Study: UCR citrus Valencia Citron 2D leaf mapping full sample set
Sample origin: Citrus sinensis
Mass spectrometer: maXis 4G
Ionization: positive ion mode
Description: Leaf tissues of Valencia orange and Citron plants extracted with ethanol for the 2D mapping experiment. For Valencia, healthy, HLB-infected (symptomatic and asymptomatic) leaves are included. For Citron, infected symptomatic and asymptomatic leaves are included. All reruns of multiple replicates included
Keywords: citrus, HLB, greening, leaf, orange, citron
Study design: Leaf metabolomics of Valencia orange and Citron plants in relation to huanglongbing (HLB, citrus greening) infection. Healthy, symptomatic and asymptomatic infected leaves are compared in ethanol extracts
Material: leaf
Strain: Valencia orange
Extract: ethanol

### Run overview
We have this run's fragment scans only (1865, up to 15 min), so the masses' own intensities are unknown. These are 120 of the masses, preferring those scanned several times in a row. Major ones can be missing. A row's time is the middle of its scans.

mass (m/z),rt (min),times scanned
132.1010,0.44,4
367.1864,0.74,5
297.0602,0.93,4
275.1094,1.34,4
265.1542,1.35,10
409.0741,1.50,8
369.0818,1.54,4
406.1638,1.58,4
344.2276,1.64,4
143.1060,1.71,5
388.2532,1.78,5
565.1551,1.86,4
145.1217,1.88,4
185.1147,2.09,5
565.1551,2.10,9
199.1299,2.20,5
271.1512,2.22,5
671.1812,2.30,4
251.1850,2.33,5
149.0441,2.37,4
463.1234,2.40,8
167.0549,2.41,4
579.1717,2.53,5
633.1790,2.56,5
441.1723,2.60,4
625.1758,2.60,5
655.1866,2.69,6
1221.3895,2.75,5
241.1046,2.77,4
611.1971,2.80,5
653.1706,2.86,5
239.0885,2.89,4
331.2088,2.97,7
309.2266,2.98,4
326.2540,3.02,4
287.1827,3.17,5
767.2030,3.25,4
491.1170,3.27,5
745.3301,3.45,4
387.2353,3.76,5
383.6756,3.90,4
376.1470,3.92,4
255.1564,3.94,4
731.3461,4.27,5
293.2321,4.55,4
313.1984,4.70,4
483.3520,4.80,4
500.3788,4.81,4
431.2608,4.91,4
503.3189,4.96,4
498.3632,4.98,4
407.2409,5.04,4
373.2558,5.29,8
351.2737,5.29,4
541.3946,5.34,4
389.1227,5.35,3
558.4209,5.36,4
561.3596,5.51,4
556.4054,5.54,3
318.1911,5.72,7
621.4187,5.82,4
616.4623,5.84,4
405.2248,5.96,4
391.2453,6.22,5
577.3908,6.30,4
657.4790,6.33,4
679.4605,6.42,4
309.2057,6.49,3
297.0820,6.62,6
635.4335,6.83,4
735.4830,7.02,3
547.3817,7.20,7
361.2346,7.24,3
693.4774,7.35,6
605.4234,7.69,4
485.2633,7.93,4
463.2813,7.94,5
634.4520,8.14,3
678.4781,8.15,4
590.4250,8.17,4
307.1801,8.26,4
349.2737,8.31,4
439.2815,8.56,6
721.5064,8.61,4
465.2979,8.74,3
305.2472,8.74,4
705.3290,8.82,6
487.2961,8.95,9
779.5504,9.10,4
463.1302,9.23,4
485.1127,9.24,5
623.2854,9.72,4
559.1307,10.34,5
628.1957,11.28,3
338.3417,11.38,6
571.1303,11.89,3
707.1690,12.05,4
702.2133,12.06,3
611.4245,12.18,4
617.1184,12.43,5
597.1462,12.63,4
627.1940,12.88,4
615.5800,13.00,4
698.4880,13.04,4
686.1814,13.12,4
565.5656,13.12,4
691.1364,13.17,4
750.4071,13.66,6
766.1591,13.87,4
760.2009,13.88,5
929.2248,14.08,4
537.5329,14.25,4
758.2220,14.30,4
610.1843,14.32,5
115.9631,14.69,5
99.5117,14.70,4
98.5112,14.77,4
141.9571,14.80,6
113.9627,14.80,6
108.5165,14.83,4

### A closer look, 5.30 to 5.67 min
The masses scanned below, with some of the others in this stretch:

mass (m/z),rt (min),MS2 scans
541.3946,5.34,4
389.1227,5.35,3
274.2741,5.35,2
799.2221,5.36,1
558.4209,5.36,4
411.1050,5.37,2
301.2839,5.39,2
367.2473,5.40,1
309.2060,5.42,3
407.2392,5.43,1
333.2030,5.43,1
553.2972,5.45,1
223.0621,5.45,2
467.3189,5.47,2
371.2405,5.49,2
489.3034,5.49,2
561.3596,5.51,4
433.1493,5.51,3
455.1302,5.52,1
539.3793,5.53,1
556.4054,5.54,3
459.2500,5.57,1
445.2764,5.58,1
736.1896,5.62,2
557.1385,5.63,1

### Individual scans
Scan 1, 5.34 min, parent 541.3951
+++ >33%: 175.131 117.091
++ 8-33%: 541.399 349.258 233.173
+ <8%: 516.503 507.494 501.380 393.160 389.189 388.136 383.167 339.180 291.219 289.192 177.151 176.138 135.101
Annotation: Likely PPG (9), CC(O)COC(C)COC(C)COC(C)COC(C)COC(C)COC(C)COC(C)COC(C)CO (C27H56O10, [M+H]+). Likely class: Organooxygen compounds. This scan alone may not settle the call.
Possible structures for C27H56O10 [M+H]+ (probability): PPG (9), CC(O)COC(C)COC(C)COC(C)COC(C)COC(C)COC(C)COC(C)COC(C)CO, p=0.78; not listed, p=0.22
Annotated peaks: 117.091 C6H13O2+; 135.101 C6H15O3+; 233.173 C12H25O4+; 289.192 C22H25+; 349.258 C18H37O6+; 541.399 precursor

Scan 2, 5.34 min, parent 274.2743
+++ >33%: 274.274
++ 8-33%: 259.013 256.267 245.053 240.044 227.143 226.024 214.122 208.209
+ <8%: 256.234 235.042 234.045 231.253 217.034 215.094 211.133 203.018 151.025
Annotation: The ion is C16H36NO2+. This scan alone may not settle the call.

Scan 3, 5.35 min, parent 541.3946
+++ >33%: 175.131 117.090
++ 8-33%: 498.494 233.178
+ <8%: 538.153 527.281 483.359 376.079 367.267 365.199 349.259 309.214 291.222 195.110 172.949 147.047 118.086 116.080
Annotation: Likely PPG (9), CC(O)COC(C)COC(C)COC(C)COC(C)COC(C)COC(C)COC(C)COC(C)CO (C27H56O10, [M+H]+).
Possible structures for C27H56O10 [M+H]+ (probability): PPG (9), CC(O)COC(C)COC(C)COC(C)COC(C)COC(C)COC(C)COC(C)COC(C)CO, p=0.83; not listed, p=0.17
Annotated peaks: 117.090 C6H13O2+; 175.131 C9H19O3+; 349.259 C18H37O6+; 367.267 C18H39O7+

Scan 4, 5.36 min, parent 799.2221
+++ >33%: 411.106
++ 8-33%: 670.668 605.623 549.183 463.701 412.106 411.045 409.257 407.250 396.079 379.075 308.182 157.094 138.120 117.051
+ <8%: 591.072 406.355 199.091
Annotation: The ion is C40H40NaO16+. This scan alone may not settle the call.

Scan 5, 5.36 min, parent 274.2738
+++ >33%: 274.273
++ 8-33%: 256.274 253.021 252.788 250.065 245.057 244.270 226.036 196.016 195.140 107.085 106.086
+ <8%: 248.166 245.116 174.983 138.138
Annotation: Tentative composition C16H36NO2+.

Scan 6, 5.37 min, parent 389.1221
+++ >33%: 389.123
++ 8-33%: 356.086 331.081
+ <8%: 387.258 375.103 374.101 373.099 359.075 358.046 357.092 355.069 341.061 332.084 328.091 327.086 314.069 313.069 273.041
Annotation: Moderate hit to Artemetin, COc1ccc(-c2oc3cc(OC)c(OC)c(O)c3c(=O)c2OC)cc1OC; C20H20O8 as [M+H]+. The formula is firmer than the structure.
Annotated peaks: 313.069 C17H13O6+; 327.086 C18H15O6+; 331.081 C17H15O7+; 359.075 C18H15O8+; 389.123 precursor

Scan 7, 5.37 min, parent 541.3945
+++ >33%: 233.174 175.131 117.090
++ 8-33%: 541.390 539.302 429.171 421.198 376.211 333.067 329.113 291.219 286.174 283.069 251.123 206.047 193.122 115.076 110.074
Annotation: Likely PPG (9), CC(O)COC(C)COC(C)COC(C)COC(C)COC(C)COC(C)COC(C)COC(C)CO (C27H56O10, [M+H]+). Likely class: Organooxygen compounds.
Possible structures for C27H56O10 [M+H]+ (probability): PPG (9), CC(O)COC(C)COC(C)COC(C)COC(C)COC(C)COC(C)COC(C)COC(C)CO, p=0.83; not listed, p=0.17
Annotated peaks: 115.076 C6H11O2+; 117.090 C6H13O2+; 175.131 C9H19O3+; 193.122 C12H17O2+; 233.174 C12H25O4+; 541.390 precursor

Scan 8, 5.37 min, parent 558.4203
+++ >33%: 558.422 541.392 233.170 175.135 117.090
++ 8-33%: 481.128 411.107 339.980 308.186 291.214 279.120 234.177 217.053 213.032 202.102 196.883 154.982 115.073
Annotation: Comes out with scan 1, and together they fit one molecule, C27H56O10, as [M+H]+ there and [M+NH4]+ here. The ion is then C27H60NO10+.

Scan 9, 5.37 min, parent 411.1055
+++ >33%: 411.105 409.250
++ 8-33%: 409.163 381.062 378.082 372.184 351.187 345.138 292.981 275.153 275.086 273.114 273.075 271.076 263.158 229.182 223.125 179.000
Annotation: Elutes with scan 6, and together they fit one molecule, C20H20O8, as [M+H]+ there and [M+Na]+ here. So this ion is probably C20H20NaO8+.

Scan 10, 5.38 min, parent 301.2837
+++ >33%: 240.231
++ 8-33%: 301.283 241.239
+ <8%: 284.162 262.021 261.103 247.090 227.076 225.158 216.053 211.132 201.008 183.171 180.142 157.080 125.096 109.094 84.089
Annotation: Ion C17H37N2O2+, likely [M+H]+ of C17H36N2O2; structure open. This scan alone may not settle the call.
Possible structures for C17H36N2O2 [M+H]+ (probability): lauramidopropyl dimethylamine oxide, CCCCCCCCCCCC(=O)NCCC[N+](C)(C)[O-], p=0.45; not listed, p=0.55
Annotated peaks: 125.096 C8H13O+; 240.231 C15H30NO+; 301.283 precursor

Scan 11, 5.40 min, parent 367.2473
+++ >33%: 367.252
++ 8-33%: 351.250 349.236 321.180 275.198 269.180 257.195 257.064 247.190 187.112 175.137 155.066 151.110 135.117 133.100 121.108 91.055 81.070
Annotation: Mass differences fit H2O to 349.236. Low-mass fragments fit 135.117 C10H15+, 91.055 C7H7+, 81.070 C6H9+. No formula scored well. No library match.

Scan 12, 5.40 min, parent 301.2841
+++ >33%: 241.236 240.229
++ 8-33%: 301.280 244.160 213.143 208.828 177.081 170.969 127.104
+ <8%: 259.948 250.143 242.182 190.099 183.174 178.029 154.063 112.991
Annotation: The ion is C17H37N2O2+. This scan alone may not settle the call. Much of the strong signal is not assigned to this ion.

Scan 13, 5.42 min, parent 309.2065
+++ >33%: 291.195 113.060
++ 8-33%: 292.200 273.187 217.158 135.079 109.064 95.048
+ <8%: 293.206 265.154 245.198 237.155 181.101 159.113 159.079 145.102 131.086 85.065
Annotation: The ion is C18H29O4+. This scan alone may not settle the call.
Annotated peaks: 85.065 C5H9O+; 95.048 C6H7O+; 109.064 C7H9O+; 113.060 C6H9O2+; 131.086 C10H11+; 145.102 C11H13+; 159.079 C11H11O+; 217.158 C15H21O+; 291.195 C18H27O3+

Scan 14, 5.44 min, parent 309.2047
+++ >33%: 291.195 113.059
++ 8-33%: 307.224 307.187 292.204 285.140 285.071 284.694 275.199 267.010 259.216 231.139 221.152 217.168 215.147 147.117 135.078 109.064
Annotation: Tentative composition C18H29O4+.
Annotated peaks: 109.064 C7H9O+; 113.059 C6H9O2+; 147.117 C11H15+; 221.152 C14H21O2+; 231.139 C15H19O2+; 291.195 C18H27O3+

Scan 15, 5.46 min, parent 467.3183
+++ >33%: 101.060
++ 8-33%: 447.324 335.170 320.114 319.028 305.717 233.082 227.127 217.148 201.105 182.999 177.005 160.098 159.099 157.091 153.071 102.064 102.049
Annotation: Tentative composition C23H47O9+. This scan alone may not settle the call. Much of the strong signal is not assigned to this ion.

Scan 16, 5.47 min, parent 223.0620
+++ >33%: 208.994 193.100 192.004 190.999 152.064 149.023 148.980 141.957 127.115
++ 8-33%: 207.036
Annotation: Reads as metal adduct ion. This scan alone may not settle the call.

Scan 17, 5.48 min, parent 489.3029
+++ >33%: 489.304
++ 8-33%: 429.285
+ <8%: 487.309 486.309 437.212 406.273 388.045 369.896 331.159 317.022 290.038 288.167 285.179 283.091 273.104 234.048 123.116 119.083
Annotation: Tentative composition C23H46NaO9+. Another ion of the same compound would help confirm this.

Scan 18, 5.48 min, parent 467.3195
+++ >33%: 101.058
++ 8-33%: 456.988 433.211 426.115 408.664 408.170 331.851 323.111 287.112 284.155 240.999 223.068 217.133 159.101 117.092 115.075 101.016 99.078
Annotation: Tentative composition C23H47O9+. This scan alone may not settle the call. Much of the strong signal is not assigned to this ion.

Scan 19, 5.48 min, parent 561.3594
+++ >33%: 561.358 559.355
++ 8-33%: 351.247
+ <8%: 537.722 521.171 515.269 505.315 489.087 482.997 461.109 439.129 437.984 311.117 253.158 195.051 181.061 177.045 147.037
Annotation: Tentative composition C27H54NaO10+. Another ion of the same compound would help confirm this.

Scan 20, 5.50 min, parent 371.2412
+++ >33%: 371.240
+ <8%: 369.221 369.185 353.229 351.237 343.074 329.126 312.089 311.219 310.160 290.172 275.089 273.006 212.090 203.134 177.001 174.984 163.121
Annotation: Mass differences fit H2O to 353.229, C2H4O2 to 311.219. No formula scored well. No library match.

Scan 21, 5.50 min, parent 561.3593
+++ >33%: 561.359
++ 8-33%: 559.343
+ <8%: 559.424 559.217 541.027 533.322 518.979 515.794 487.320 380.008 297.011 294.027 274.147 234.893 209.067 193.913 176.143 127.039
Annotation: Tentative composition C27H54NaO10+. Another ion of the same compound would help confirm this.

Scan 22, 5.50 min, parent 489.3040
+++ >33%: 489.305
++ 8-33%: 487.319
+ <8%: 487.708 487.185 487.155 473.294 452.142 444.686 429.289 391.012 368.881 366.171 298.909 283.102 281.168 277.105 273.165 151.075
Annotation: Tentative composition C23H46NaO9+. Another ion of the same compound would help confirm this.

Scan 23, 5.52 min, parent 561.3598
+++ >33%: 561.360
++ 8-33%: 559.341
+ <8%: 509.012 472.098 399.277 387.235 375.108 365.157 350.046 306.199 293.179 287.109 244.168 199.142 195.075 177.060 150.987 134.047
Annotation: Tentative composition C27H54NaO10+. Another ion of the same compound would help confirm this.

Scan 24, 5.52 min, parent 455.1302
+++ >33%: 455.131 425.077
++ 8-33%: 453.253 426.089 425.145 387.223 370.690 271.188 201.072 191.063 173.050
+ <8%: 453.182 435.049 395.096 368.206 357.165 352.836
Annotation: Tentative composition C22H24NaO9+. This scan alone may not settle the call.

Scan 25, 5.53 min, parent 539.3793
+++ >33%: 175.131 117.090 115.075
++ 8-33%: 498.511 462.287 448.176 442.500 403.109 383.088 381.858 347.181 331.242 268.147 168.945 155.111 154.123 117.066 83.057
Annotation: Tentative composition C27H55O10+.
Annotated peaks: 115.075 C6H11O2+; 117.090 C6H13O2+; 175.131 C9H19O3+

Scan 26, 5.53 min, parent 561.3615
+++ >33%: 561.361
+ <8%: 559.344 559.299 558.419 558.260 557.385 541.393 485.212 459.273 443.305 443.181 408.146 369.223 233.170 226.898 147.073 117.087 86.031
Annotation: Tentative composition C27H54NaO10+. Another ion of the same compound would help confirm this.

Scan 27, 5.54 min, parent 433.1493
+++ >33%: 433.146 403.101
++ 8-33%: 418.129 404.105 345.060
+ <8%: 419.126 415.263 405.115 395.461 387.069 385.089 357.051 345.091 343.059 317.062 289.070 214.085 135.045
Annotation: Ion C22H25O9+, likely [M+H]+ of C22H24O9; structure open. Likely class: Flavonoids.
Annotated peaks: 135.045 C8H7O2+; 289.070 C15H13O6+; 345.060 C17H13O8+; 385.089 C20H17O8+; 403.101 C20H19O9+; 405.115 C20H21O9+; 433.146 precursor

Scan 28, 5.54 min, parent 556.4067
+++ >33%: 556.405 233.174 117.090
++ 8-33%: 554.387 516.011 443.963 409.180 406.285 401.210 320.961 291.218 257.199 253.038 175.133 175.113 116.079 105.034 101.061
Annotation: Tentative composition C27H58NO10+. Another ion of the same compound would help confirm this.

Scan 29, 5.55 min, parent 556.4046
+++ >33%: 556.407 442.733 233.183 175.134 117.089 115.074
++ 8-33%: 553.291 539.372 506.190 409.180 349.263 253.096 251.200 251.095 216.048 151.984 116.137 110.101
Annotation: Tentative composition C27H58NO10+. Another ion of the same compound would help confirm this.

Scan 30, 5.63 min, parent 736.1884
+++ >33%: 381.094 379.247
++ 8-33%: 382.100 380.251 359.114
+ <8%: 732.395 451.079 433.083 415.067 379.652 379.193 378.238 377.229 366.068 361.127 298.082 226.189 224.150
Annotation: Formula candidates: C36H34NO16+ 0.21. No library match.

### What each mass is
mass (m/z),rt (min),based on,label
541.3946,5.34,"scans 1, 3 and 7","likely PPG (9), C27H56O10 [M+H]+, usually a lab contaminant"
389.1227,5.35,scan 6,"tentatively Artemetin or an isomer, C20H20O8 [M+H]+"
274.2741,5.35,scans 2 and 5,probably C16H36NO2+
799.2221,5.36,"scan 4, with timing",probably [2M+Na]+ of the molecule that gives 389.1227 (tentatively Artemetin or an isomer)
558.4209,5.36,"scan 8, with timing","probably [M+NH4]+ of the molecule that gives 541.3946 (likely PPG (9)), usually a lab contaminant"
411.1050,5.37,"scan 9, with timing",probably [M+Na]+ of the molecule that gives 389.1227 (tentatively Artemetin or an isomer)
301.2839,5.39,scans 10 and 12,probably C17H36N2O2 [M+H]+
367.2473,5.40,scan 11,unassigned
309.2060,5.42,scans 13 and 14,probably C18H29O4+
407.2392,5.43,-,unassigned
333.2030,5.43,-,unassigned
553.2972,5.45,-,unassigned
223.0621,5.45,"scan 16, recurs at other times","probably a metal adduct ion (perhaps background, or a peak's tail)"
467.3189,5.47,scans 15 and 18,tentatively C23H47O9+ (the spectrum may be mixed)
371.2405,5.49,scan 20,unassigned
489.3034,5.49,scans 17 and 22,tentatively C23H46NaO9+
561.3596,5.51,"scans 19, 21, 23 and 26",tentatively C27H54NaO10+
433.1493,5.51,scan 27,probably C22H24O9 [M+H]+
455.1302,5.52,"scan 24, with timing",probably [M+Na]+ of the molecule that gives 433.1493 (C22H24O9)
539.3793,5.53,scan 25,tentatively C27H55O10+
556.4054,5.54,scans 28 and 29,tentatively C27H58NO10+
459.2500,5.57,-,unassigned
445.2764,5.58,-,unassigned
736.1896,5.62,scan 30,unassigned
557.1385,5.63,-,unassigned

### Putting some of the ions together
- At 5.34 min, 2 masses probably come from one molecule, likely PPG (9) (C27H56O10), usually a lab contaminant: 541.3946 [M+H]+ and 558.4209 [M+NH4]+.
- At 5.35 min, 3 masses probably come from one molecule, tentatively Artemetin or an isomer (C20H20O8): 389.1227 [M+H]+, 411.1050 [M+Na]+ and 799.2221 [2M+Na]+.
- At 5.51 min, 2 masses probably come from one molecule, C22H24O9: 433.1493 [M+H]+ and 455.1302 [M+Na]+.